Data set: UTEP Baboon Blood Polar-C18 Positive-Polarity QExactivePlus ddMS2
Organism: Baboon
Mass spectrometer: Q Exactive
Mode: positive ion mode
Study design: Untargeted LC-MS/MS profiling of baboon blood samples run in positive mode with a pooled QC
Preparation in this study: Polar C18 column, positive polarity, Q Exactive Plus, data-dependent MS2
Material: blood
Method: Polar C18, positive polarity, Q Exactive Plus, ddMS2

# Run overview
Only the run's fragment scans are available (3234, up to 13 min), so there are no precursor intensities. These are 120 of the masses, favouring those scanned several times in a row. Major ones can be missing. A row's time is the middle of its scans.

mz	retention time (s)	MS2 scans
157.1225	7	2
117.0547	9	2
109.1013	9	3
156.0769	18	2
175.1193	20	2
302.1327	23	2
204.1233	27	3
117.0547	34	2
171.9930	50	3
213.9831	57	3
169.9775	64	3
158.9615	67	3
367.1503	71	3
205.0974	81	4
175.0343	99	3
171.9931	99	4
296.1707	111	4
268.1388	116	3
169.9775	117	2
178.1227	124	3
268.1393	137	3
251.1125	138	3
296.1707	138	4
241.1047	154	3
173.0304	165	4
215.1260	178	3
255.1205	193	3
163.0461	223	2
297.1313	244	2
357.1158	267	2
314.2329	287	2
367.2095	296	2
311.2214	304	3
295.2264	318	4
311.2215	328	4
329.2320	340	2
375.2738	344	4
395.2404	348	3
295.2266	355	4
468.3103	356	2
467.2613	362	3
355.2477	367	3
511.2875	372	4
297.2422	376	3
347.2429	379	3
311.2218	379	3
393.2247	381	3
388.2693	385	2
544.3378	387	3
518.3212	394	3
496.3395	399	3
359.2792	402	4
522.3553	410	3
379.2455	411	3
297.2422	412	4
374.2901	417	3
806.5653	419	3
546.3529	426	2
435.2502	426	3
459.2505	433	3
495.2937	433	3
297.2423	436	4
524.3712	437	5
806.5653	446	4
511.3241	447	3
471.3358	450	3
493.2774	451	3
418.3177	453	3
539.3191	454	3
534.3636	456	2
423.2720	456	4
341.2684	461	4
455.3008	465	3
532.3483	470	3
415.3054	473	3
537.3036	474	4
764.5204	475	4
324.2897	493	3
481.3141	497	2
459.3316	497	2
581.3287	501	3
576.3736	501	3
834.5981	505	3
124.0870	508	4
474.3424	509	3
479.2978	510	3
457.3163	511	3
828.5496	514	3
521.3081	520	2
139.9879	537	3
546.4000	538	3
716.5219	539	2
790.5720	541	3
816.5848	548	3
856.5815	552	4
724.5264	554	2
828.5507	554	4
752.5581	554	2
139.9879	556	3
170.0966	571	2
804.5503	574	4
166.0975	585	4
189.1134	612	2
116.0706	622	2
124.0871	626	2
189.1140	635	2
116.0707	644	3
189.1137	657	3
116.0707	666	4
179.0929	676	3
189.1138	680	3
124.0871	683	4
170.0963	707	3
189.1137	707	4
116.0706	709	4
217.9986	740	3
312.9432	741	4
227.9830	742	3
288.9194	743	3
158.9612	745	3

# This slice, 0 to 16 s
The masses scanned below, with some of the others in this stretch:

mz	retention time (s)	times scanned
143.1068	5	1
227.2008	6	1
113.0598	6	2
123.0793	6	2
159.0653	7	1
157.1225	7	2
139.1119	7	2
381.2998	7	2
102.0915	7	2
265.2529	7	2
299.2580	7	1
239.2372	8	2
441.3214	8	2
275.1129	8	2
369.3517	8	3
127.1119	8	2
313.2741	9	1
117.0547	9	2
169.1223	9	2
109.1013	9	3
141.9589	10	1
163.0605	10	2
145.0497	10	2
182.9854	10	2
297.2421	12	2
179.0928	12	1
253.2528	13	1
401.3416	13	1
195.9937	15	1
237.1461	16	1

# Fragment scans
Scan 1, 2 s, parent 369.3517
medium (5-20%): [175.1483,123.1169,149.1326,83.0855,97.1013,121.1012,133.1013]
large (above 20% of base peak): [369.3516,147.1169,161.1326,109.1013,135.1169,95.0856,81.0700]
Composition C27H45+; not identified further. Confidence 1.00. Class: Steroids and steroid derivatives.
Annotated peaks: m/z 81.0700 C6H9+; m/z 83.0855 C6H11+; m/z 95.0856 C7H11+; m/z 97.1013 C7H13+; m/z 109.1013 C8H13+; m/z 121.1012 C9H13+; m/z 123.1169 C9H15+; m/z 133.1013 C10H13+; m/z 135.1169 C10H15+; m/z 147.1169 C11H15+; m/z 149.1326 C11H17+; m/z 161.1326 C12H17+; m/z 175.1483 C13H19+ (C14H26 lost); m/z 369.3516 C27H45+ precursor

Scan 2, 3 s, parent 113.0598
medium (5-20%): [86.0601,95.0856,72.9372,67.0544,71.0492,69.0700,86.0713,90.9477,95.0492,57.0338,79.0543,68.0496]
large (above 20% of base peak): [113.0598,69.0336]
Composition C6H9O2+; not identified further. Confidence 1.00.
Structure candidates for C6H10O3 [M+H-H2O]+, most likely first: (Hydroxyethyl)methacrylate, C=C(C)C(=O)OCCO 0.14; other 0.86
Annotated peaks: m/z 57.0338 C3H5O+ (C3H4O lost); m/z 67.0544 C5H7+ (CH2O2 lost); m/z 69.0336 C4H5O+ (C2H4O lost); m/z 69.0700 C5H9+ (CO2 lost); m/z 71.0492 C4H7O+ (C2H2O lost); m/z 95.0492 C6H7O+ (H2O lost); m/z 113.0598 C6H9O2+ precursor

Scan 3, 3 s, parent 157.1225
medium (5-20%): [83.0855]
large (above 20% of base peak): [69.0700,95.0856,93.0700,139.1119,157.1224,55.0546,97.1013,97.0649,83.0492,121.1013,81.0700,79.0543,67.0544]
Likely formula C9H16O2 ([M+H]+, ion C9H17O2+). Confidence 0.93. Class: Lactones.
Structure candidates for C9H16O2 [M+H]+, most likely first: Hept-trans-2-en-1-yl acetate, CCCCC=CCOC(C)=O 0.07; hex-2-en-1-yl propanoate, CCCC=CCOC(=O)CC 0.06; Delta-nonalactone, CCCCC1CCCC(=O)O1 0.04; Allyl hexanoate, C=CCOC(=O)CCCCC 0.03; other 0.80
Annotated peaks: m/z 55.0546 C4H7+ (C5H10O2 lost); m/z 67.0544 C5H7+ (C4H10O2 lost); m/z 69.0700 C5H9+ (C4H8O2 lost); m/z 79.0543 C6H7+; m/z 81.0700 C6H9+ (C3H8O2 lost); m/z 83.0492 C5H7O+ (C4H10O lost); m/z 83.0855 C6H11+ (C3H6O2 lost); m/z 93.0700 C7H9+; m/z 95.0856 C7H11+ (C2H6O2 lost); m/z 97.0649 C6H9O+ (C3H8O lost); m/z 97.1013 C7H13+ (C2H4O2 lost); m/z 121.1013 C9H13+ (2 H2O lost); m/z 139.1119 C9H15O+ (H2O lost); m/z 157.1224 C9H17O2+ precursor

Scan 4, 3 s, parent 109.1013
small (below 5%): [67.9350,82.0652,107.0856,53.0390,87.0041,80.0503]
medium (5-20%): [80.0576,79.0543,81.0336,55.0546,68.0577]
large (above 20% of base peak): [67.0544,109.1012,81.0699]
Composition C8H13+; not identified further. Confidence 1.00.
Annotated peaks: m/z 55.0546 C4H7+ (C4H6 lost); m/z 67.0544 C5H7+ (C3H6 lost); m/z 79.0543 C6H7+ (C2H6 lost); m/z 81.0699 C6H9+ (C2H4 lost); m/z 109.1012 C8H13+ precursor

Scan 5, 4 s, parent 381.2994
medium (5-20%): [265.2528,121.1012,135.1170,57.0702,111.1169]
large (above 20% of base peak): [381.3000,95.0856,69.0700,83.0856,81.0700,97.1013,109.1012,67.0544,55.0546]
Composition C23H41O4+; not identified further. Confidence 1.00.
Annotated peaks: m/z 55.0546 C4H7+; m/z 57.0702 C4H9+; m/z 67.0544 C5H7+; m/z 69.0700 C5H9+; m/z 81.0700 C6H9+; m/z 83.0856 C6H11+; m/z 95.0856 C7H11+; m/z 97.1013 C7H13+; m/z 109.1012 C8H13+; m/z 111.1169 C8H15+; m/z 121.1012 C9H13+; m/z 135.1170 C10H15+; m/z 265.2528 C18H33O+ (C5H8O3 lost); m/z 381.3000 C23H41O4+ precursor

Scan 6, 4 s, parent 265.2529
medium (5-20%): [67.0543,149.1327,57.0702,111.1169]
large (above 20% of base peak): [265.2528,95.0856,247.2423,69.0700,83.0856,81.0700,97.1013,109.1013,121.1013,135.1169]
Composition C18H33O+; not identified further. Confidence 1.00.
Annotated peaks: m/z 57.0702 C4H9+; m/z 67.0543 C5H7+ (C13H26O lost); m/z 69.0700 C5H9+ (C13H24O lost); m/z 81.0700 C6H9+ (C12H24O lost); m/z 83.0856 C6H11+ (C12H22O lost); m/z 95.0856 C7H11+ (C11H22O lost); m/z 97.1013 C7H13+ (C11H20O lost); m/z 109.1013 C8H13+ (C10H20O lost); m/z 111.1169 C8H15+ (C10H18O lost); m/z 121.1013 C9H13+ (C9H20O lost); m/z 135.1169 C10H15+ (C8H18O lost); m/z 149.1327 C11H17+ (C7H16O lost); m/z 247.2423 C18H31+ (H2O lost); m/z 265.2528 C18H33O+ precursor

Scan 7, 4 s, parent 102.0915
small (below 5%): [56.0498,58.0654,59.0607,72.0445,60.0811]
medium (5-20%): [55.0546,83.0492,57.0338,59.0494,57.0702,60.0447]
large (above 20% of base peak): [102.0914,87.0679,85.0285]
Tentative composition C5H12NO+. Confidence 0.80.
Annotated peaks: m/z 55.0546 C4H7+ (CH5NO lost); m/z 56.0498 C3H6N+ (C2H6O lost); m/z 57.0338 C3H5O+ (C2H7N lost); m/z 57.0702 C4H9+ (CH3NO lost); m/z 58.0654 C3H8N+ (C2H4O lost); m/z 59.0494 C3H7O+ (C2H5N lost); m/z 60.0447 C2H6NO+ (C3H6 lost); m/z 72.0445 C3H6NO+ (C2H6 lost); m/z 102.0914 C5H12NO+ precursor

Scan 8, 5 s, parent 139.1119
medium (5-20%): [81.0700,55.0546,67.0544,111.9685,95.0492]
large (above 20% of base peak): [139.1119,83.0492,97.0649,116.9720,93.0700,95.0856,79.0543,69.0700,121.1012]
Comes out with scan 3, and together they fit one molecule, C9H16O2, as [M+H]+ there and [M+H-H2O]+ here. The ion is then C9H15O+.
Annotated peaks: m/z 55.0546 C4H7+ (C5H8O lost); m/z 67.0544 C5H7+ (C4H8O lost); m/z 69.0700 C5H9+ (C4H6O lost); m/z 79.0543 C6H7+ (C3H8O lost); m/z 81.0700 C6H9+ (C3H6O lost); m/z 83.0492 C5H7O+ (C4H8 lost); m/z 93.0700 C7H9+ (C2H6O lost); m/z 95.0492 C6H7O+ (C3H8 lost); m/z 95.0856 C7H11+ (C2H4O lost); m/z 97.0649 C6H9O+ (C3H6 lost); m/z 121.1012 C9H13+ (H2O lost); m/z 139.1119 C9H15O+ precursor

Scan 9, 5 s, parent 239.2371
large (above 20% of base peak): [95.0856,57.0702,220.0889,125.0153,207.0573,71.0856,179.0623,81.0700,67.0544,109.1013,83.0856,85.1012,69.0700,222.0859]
Composition C16H31O+; not identified further. Confidence 0.99.
Structure candidates for C16H32O2 [M+H-H2O]+, most likely first: Palmitic acid, CCCCCCCCCCCCCCCC(=O)O 0.12; 1-hydroxyhexadecan-4-one, CCCCCCCCCCCCC(=O)CCCO 0.04; CCCCCCCCCCCC(=O)CCC(C)O (in silico) 0.04; 1-hydroxyhexadecan-5-one, CCCCCCCCCCCC(=O)CCCCO 0.03; other 0.77
Annotated peaks: m/z 57.0702 C4H9+ (C12H22O lost); m/z 67.0544 C5H7+ (C11H24O lost); m/z 69.0700 C5H9+ (C11H22O lost); m/z 71.0856 C5H11+ (C11H20O lost); m/z 81.0700 C6H9+ (C10H22O lost); m/z 83.0856 C6H11+ (C10H20O lost); m/z 85.1012 C6H13+ (C10H18O lost); m/z 95.0856 C7H11+ (C9H20O lost); m/z 109.1013 C8H13+ (C8H18O lost)

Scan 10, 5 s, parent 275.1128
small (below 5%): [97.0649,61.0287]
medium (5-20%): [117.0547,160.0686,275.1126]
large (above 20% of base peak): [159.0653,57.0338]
Tentative composition C12H19O7+. This spectrum alone may not be enough to confirm it. Confidence 0.72.
Annotated peaks: m/z 57.0338 C3H5O+; m/z 117.0547 C5H9O3+ (C7H10O4 lost); m/z 159.0653 C7H11O4+ (C5H8O3 lost); m/z 275.1126 C12H19O7+ precursor

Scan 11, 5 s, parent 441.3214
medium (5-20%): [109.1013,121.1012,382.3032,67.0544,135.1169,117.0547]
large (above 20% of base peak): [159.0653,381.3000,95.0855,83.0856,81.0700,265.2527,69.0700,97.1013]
Likely formula C25H44O6 ([M+H]+, ion C25H45O6+). Confidence 0.98.
Annotated peaks: m/z 67.0544 C5H7+; m/z 69.0700 C5H9+; m/z 81.0700 C6H9+; m/z 83.0856 C6H11+; m/z 95.0855 C7H11+; m/z 97.1013 C7H13+; m/z 109.1013 C8H13+; m/z 117.0547 C5H9O3+; m/z 121.1012 C9H13+; m/z 135.1169 C10H15+; m/z 159.0653 C7H11O4+; m/z 265.2527 C18H33O+ (C7H12O5 lost); m/z 381.3000 C23H41O4+ (C2H4O2 lost)

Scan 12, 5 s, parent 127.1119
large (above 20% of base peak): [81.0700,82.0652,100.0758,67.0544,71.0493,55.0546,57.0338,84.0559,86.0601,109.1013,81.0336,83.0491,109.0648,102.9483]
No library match. No confident formula. Precursor loses H2O to 109.1013, C2H6O to 81.0700, C4H8 to 71.0493. Low-mass fragments fit 109.1013 C8H13+, 84.0559 C3H6N3+, 83.0491 C5H7O+, 82.0652 C5H8N+, 81.0700 C6H9+, 71.0493 C4H7O+, 67.0544 C5H7+, 57.0338 C3H5O+, 55.0546 C4H7+.

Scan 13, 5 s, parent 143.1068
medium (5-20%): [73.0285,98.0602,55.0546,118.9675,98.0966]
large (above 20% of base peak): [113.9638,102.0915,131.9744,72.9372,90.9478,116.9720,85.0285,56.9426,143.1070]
Likely formula C8H14O2 ([M+H]+, ion C8H15O2+). Much of the strong signal is not assigned to this ion.

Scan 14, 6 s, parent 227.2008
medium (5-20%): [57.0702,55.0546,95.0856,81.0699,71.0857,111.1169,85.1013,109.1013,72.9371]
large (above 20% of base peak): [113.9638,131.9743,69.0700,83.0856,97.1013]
Likely formula C14H26O2 ([M+H]+, ion C14H27O2+). Confidence 0.78.
Annotated peaks: m/z 55.0546 C4H7+ (C10H20O2 lost); m/z 57.0702 C4H9+ (C10H18O2 lost); m/z 69.0700 C5H9+ (C9H18O2 lost); m/z 71.0857 C5H11+ (C9H16O2 lost); m/z 81.0699 C6H9+ (C8H18O2 lost); m/z 83.0856 C6H11+ (C8H16O2 lost); m/z 85.1013 C6H13+ (C8H14O2 lost); m/z 95.0856 C7H11+ (C7H16O2 lost); m/z 97.1013 C7H13+ (C7H14O2 lost); m/z 109.1013 C8H13+ (C6H14O2 lost); m/z 111.1169 C8H15+ (C6H12O2 lost)

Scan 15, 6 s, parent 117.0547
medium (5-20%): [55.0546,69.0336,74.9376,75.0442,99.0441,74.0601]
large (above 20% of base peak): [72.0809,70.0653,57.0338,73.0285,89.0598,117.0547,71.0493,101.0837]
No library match. No confident formula. Precursor loses CO to 89.0598, C2H2O to 75.0442, CH2O2 to 71.0493, C2H4O2 to 57.0338. Low-mass fragments fit 99.0441 C5H7O2+, 89.0598 C4H9O2+, 75.0442 C3H7O2+, 73.0285 C3H5O2+, 71.0493 C4H7O+, 69.0336 C4H5O+, 57.0338 C3H5O+, 55.0546 C4H7+. Possible markers: 89.0598 (polyethylene glycol unit).

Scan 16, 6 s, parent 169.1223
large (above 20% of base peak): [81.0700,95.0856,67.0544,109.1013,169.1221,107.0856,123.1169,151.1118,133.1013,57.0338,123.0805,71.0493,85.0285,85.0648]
Composition C10H17O2+; not identified further. Confidence 1.00.
Annotated peaks: m/z 57.0338 C3H5O+ (C7H12O lost); m/z 67.0544 C5H7+ (C5H10O2 lost); m/z 71.0493 C4H7O+ (C6H10O lost); m/z 81.0700 C6H9+ (C4H8O2 lost); m/z 85.0285 C4H5O2+ (C6H12 lost); m/z 85.0648 C5H9O+ (C5H8O lost); m/z 95.0856 C7H11+ (C3H6O2 lost); m/z 107.0856 C8H11+ (C2H6O2 lost); m/z 109.1013 C8H13+ (C2H4O2 lost); m/z 123.0805 C8H11O+ (C2H6O lost); m/z 123.1169 C9H15+ (CH2O2 lost); m/z 133.1013 C10H13+ (2 H2O lost); m/z 151.1118 C10H15O+ (H2O lost); m/z 169.1221 C10H17O2+ precursor

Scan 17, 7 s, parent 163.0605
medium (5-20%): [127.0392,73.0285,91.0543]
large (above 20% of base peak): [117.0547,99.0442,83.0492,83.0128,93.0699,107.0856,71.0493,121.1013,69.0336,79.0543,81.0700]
Composition C6H11O5+; not identified further. Confidence 1.00.
Annotated peaks: m/z 69.0336 C4H5O+ (C2H6O4 lost); m/z 71.0493 C4H7O+ (C2H4O4 lost); m/z 73.0285 C3H5O2+ (C3H6O3 lost); m/z 83.0128 C4H3O2+; m/z 83.0492 C5H7O+ (CH4O4 lost); m/z 99.0442 C5H7O2+ (CH2O2 + H2O lost); m/z 117.0547 C5H9O3+ (CH2O2 lost); m/z 127.0392 C6H7O3+ (2 H2O lost)

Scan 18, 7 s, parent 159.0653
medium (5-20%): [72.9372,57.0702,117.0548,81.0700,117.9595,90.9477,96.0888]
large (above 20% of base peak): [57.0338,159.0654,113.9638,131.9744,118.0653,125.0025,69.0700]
Composition C7H11O4+; not identified further.

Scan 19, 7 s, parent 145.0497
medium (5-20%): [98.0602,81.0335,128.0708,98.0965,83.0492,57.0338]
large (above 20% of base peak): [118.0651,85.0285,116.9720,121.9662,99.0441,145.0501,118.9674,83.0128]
Composition C6H9O4+; not identified further. Much of the strong signal is not assigned to this ion.

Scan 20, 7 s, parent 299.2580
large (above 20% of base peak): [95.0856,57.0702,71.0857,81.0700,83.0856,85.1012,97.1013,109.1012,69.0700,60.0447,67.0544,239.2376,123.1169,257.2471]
Likely formula C18H34O3 ([M+H]+, ion C18H35O3+). Confidence 0.82.
Structure candidates for C18H34O3 [M+H]+, most likely first: 9-Oxooctadecanoic acid, CCCCCCCCCC(=O)CCCCCCCC(=O)O 0.46; 10-Oxooctadecanoic acid, CCCCCCCCC(=O)CCCCCCCCC(=O)O 0.05; FA 18:1+1O, CCCCCCCCC1OC1CCCCCCCC(=O)O 0.04; other 0.45
Annotated peaks: m/z 57.0702 C4H9+; m/z 67.0544 C5H7+; m/z 69.0700 C5H9+; m/z 71.0857 C5H11+; m/z 81.0700 C6H9+; m/z 83.0856 C6H11+; m/z 85.1012 C6H13+; m/z 95.0856 C7H11+; m/z 97.1013 C7H13+; m/z 109.1012 C8H13+ (C10H22O3 lost); m/z 123.1169 C9H15+ (C9H20O3 lost); m/z 239.2376 C16H31O+ (C2H4O2 lost); m/z 257.2471 C16H33O2+ (C2H2O lost)

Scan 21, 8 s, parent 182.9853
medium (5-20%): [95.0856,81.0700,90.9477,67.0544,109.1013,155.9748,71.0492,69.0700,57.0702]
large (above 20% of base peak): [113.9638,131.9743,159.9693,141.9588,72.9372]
Reads as inorganic or metal-containing ion. Confidence 0.80.

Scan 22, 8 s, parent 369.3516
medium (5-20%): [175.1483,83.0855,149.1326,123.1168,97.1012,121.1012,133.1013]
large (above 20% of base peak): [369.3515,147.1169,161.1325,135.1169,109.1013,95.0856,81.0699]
Composition C27H45+; not identified further. Confidence 1.00.
Annotated peaks: m/z 81.0699 C6H9+; m/z 83.0855 C6H11+; m/z 95.0856 C7H11+; m/z 97.1012 C7H13+; m/z 109.1013 C8H13+; m/z 121.1012 C9H13+; m/z 123.1168 C9H15+; m/z 133.1013 C10H13+; m/z 135.1169 C10H15+; m/z 147.1169 C11H15+; m/z 149.1326 C11H17+; m/z 161.1325 C12H17+; m/z 175.1483 C13H19+ (C14H26 lost); m/z 369.3515 C27H45+ precursor

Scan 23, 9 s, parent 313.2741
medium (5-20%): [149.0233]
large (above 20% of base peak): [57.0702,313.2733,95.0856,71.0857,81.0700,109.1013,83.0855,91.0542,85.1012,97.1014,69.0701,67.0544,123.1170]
Composition C19H37O3+; not identified further. Confidence 1.00. Class: Glycerolipids.
Annotated peaks: m/z 57.0702 C4H9+; m/z 67.0544 C5H7+; m/z 69.0701 C5H9+; m/z 71.0857 C5H11+; m/z 81.0700 C6H9+; m/z 83.0855 C6H11+; m/z 85.1012 C6H13+; m/z 91.0542 C7H7+; m/z 95.0856 C7H11+; m/z 97.1014 C7H13+; m/z 109.1013 C8H13+; m/z 123.1170 C9H15+ (C10H22O3 lost); m/z 313.2733 C19H37O3+ precursor

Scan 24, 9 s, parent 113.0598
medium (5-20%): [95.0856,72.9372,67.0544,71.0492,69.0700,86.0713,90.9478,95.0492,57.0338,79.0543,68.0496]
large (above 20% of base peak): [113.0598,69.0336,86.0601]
Composition C6H9O2+; not identified further. Confidence 1.00.
Structure candidates for C6H10O3 [M+H-H2O]+, most likely first: (Hydroxyethyl)methacrylate, C=C(C)C(=O)OCCO 0.14; other 0.86
Annotated peaks: m/z 57.0338 C3H5O+ (C3H4O lost); m/z 67.0544 C5H7+ (CH2O2 lost); m/z 69.0336 C4H5O+ (C2H4O lost); m/z 69.0700 C5H9+ (CO2 lost); m/z 71.0492 C4H7O+ (C2H2O lost); m/z 95.0492 C6H7O+ (H2O lost); m/z 113.0598 C6H9O2+ precursor

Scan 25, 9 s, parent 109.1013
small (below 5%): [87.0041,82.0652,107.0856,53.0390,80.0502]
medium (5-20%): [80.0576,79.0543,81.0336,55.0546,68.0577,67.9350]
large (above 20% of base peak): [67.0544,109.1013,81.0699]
Composition C8H13+; not identified further. Confidence 1.00.
Annotated peaks: m/z 55.0546 C4H7+ (C4H6 lost); m/z 67.0544 C5H7+ (C3H6 lost); m/z 79.0543 C6H7+ (C2H6 lost); m/z 81.0699 C6H9+ (C2H4 lost); m/z 109.1013 C8H13+ precursor

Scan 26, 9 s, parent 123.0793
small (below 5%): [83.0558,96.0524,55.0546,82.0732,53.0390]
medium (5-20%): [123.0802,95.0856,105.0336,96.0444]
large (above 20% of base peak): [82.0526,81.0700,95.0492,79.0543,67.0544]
Composition C8H11O+; not identified further. Confidence 0.92.
Annotated peaks: m/z 67.0544 C5H7+ (C3H4O lost); m/z 79.0543 C6H7+ (C2H4O lost); m/z 81.0700 C6H9+ (C2H2O lost); m/z 95.0492 C6H7O+ (C2H4 lost); m/z 95.0856 C7H11+ (CO lost); m/z 123.0802 C8H11O+ precursor

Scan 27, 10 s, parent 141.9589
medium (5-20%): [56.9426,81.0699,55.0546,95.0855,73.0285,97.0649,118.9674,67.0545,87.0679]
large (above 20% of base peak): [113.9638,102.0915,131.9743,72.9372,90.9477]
Reads as iron adduct ion (FeC3H4NO2+). A better scan would help confirm this. Confidence 0.95.

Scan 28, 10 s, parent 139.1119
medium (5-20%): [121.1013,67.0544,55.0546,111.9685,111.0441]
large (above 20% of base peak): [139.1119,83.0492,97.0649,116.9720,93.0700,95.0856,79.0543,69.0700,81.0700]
Comes out with scan 3, and the two masses fit one molecule, C9H16O2, as [M+H]+ there and [M+H-H2O]+ here. That would make the ion C9H15O+.
Structure candidates for C9H14O [M+H]+, most likely first: 2,4-Nonadienal, CCCCC=CC=CC=O 0.25; other 0.75
Annotated peaks: m/z 55.0546 C4H7+ (C5H8O lost); m/z 67.0544 C5H7+ (C4H8O lost); m/z 69.0700 C5H9+ (C4H6O lost); m/z 79.0543 C6H7+ (C3H8O lost); m/z 81.0700 C6H9+ (C3H6O lost); m/z 83.0492 C5H7O+ (C4H8 lost); m/z 93.0700 C7H9+ (C2H6O lost); m/z 95.0856 C7H11+ (C2H4O lost); m/z 97.0649 C6H9O+ (C3H6 lost); m/z 121.1013 C9H13+ (H2O lost); m/z 139.1119 C9H15O+ precursor

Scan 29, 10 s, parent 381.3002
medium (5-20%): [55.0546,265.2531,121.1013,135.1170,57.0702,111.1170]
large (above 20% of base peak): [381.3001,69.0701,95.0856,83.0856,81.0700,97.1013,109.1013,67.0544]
Composition C23H41O4+; not identified further. Confidence 1.00.
Annotated peaks: m/z 55.0546 C4H7+; m/z 57.0702 C4H9+; m/z 67.0544 C5H7+; m/z 69.0701 C5H9+; m/z 81.0700 C6H9+; m/z 83.0856 C6H11+; m/z 95.0856 C7H11+; m/z 97.1013 C7H13+; m/z 109.1013 C8H13+; m/z 111.1170 C8H15+; m/z 121.1013 C9H13+; m/z 135.1170 C10H15+; m/z 265.2531 C18H33O+ (C5H8O3 lost); m/z 381.3001 C23H41O4+ precursor

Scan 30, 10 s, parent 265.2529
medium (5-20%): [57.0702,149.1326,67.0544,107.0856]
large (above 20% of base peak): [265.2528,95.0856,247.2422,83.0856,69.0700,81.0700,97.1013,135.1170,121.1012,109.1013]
Composition C18H33O+; not identified further. Confidence 1.00.
Annotated peaks: m/z 57.0702 C4H9+; m/z 67.0544 C5H7+ (C13H26O lost); m/z 69.0700 C5H9+ (C13H24O lost); m/z 81.0700 C6H9+ (C12H24O lost); m/z 83.0856 C6H11+ (C12H22O lost); m/z 95.0856 C7H11+ (C11H22O lost); m/z 97.1013 C7H13+ (C11H20O lost); m/z 107.0856 C8H11+ (C10H22O lost); m/z 109.1013 C8H13+ (C10H20O lost); m/z 121.1012 C9H13+ (C9H20O lost); m/z 135.1170 C10H15+ (C8H18O lost); m/z 149.1326 C11H17+ (C7H16O lost); m/z 247.2422 C18H31+ (H2O lost); m/z 265.2528 C18H33O+ precursor

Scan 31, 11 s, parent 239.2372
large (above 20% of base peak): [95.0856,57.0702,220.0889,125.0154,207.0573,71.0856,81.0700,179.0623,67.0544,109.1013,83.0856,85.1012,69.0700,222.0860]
Composition C16H31O+; not identified further. Confidence 0.99.
Structure candidates for C16H32O2 [M+H-H2O]+, most likely first: Palmitic acid, CCCCCCCCCCCCCCCC(=O)O 0.12; 1-hydroxyhexadecan-4-one, CCCCCCCCCCCCC(=O)CCCO 0.04; CCCCCCCCCCCC(=O)CCC(C)O (in silico) 0.04; 1-hydroxyhexadecan-5-one, CCCCCCCCCCCC(=O)CCCCO 0.03; other 0.77
Annotated peaks: m/z 57.0702 C4H9+ (C12H22O lost); m/z 67.0544 C5H7+ (C11H24O lost); m/z 69.0700 C5H9+ (C11H22O lost); m/z 71.0856 C5H11+ (C11H20O lost); m/z 81.0700 C6H9+ (C10H22O lost); m/z 83.0856 C6H11+ (C10H20O lost); m/z 85.1012 C6H13+ (C10H18O lost); m/z 95.0856 C7H11+ (C9H20O lost); m/z 109.1013 C8H13+ (C8H18O lost)

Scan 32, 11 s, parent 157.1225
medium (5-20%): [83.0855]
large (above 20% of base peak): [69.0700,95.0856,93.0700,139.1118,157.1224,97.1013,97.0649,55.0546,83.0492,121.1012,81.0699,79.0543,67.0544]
Likely formula C9H16O2 ([M+H]+, ion C9H17O2+). Confidence 0.93. Class: Lactones.
Structure candidates for C9H16O2 [M+H]+, most likely first: Hept-trans-2-en-1-yl acetate, CCCCC=CCOC(C)=O 0.07; hex-2-en-1-yl propanoate, CCCC=CCOC(=O)CC 0.06; Delta-nonalactone, CCCCC1CCCC(=O)O1 0.04; Allyl hexanoate, C=CCOC(=O)CCCCC 0.03; other 0.80
Annotated peaks: m/z 55.0546 C4H7+ (C5H10O2 lost); m/z 67.0544 C5H7+ (C4H10O2 lost); m/z 69.0700 C5H9+ (C4H8O2 lost); m/z 79.0543 C6H7+; m/z 81.0699 C6H9+ (C3H8O2 lost); m/z 83.0492 C5H7O+ (C4H10O lost); m/z 83.0855 C6H11+ (C3H6O2 lost); m/z 93.0700 C7H9+; m/z 95.0856 C7H11+ (C2H6O2 lost); m/z 97.0649 C6H9O+ (C3H8O lost); m/z 97.1013 C7H13+ (C2H4O2 lost); m/z 121.1012 C9H13+ (2 H2O lost); m/z 139.1118 C9H15O+ (H2O lost); m/z 157.1224 C9H17O2+ precursor

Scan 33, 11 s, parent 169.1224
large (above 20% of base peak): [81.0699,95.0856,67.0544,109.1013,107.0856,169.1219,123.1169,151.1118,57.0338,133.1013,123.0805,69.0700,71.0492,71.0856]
Composition C10H17O2+; not identified further. Confidence 1.00.
Annotated peaks: m/z 57.0338 C3H5O+ (C7H12O lost); m/z 67.0544 C5H7+ (C5H10O2 lost); m/z 69.0700 C5H9+ (C5H8O2 lost); m/z 71.0492 C4H7O+ (C6H10O lost); m/z 71.0856 C5H11+ (C5H6O2 lost); m/z 81.0699 C6H9+ (C4H8O2 lost); m/z 95.0856 C7H11+ (C3H6O2 lost); m/z 107.0856 C8H11+ (C2H6O2 lost); m/z 109.1013 C8H13+ (C2H4O2 lost); m/z 123.0805 C8H11O+ (C2H6O lost); m/z 123.1169 C9H15+ (CH2O2 lost); m/z 133.1013 C10H13+ (2 H2O lost); m/z 151.1118 C10H15O+ (H2O lost); m/z 169.1219 C10H17O2+ precursor

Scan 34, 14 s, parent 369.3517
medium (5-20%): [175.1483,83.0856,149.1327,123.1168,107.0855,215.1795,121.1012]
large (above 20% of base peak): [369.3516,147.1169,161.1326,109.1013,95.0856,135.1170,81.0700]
Composition C27H45+; not identified further. Confidence 1.00.
Annotated peaks: m/z 81.0700 C6H9+; m/z 83.0856 C6H11+; m/z 95.0856 C7H11+; m/z 107.0855 C8H11+; m/z 109.1013 C8H13+; m/z 121.1012 C9H13+; m/z 123.1168 C9H15+; m/z 135.1170 C10H15+; m/z 147.1169 C11H15+; m/z 149.1327 C11H17+; m/z 161.1326 C12H17+; m/z 175.1483 C13H19+ (C14H26 lost); m/z 215.1795 C16H23+ (C11H22 lost); m/z 369.3516 C27H45+ precursor

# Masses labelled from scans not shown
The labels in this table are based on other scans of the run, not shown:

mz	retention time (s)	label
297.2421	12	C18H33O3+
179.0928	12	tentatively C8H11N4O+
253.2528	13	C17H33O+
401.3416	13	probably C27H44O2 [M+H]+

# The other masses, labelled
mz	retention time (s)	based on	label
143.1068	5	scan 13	probably C8H14O2 [M+H]+ (the spectrum may be mixed)
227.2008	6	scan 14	probably C14H26O2 [M+H]+
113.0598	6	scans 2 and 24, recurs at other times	C6H9O2+ (perhaps background, or a peak's tail)
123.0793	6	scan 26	C8H11O+
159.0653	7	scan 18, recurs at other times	probably C7H11O4+ (perhaps background, or a peak's tail)
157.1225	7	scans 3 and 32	probably C9H16O2 [M+H]+
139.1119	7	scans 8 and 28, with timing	probably [M+H-H2O]+ of the molecule that gives 157.1225 (C9H16O2)
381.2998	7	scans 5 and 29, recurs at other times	C23H41O4+ (perhaps background, or a peak's tail)
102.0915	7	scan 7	tentatively C5H12NO+
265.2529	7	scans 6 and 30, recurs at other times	C18H33O+ (perhaps background, or a peak's tail)
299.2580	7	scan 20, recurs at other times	probably C18H34O3 [M+H]+ (perhaps background, or a peak's tail)
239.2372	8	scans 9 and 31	C16H31O+
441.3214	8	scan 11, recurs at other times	probably C25H44O6 [M+H]+ (perhaps background, or a peak's tail)
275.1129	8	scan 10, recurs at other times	tentatively C12H19O7+ (perhaps background, or a peak's tail)
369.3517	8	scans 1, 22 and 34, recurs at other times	C27H45+ (perhaps background, or a peak's tail)
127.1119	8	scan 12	unassigned
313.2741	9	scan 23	C19H37O3+
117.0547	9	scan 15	unassigned
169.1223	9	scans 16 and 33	C10H17O2+
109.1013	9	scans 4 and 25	C8H13+
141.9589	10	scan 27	probably an iron adduct ion
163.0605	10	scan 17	C6H11O5+
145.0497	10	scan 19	probably C6H9O4+ (the spectrum may be mixed)
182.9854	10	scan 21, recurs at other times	probably an inorganic or metal-containing ion (perhaps background, or a peak's tail)
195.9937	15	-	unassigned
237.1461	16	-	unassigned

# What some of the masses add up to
- At 7 s, 2 masses probably come from one molecule, C9H16O2: 157.1225 [M+H]+ and 139.1119 [M+H-H2O]+.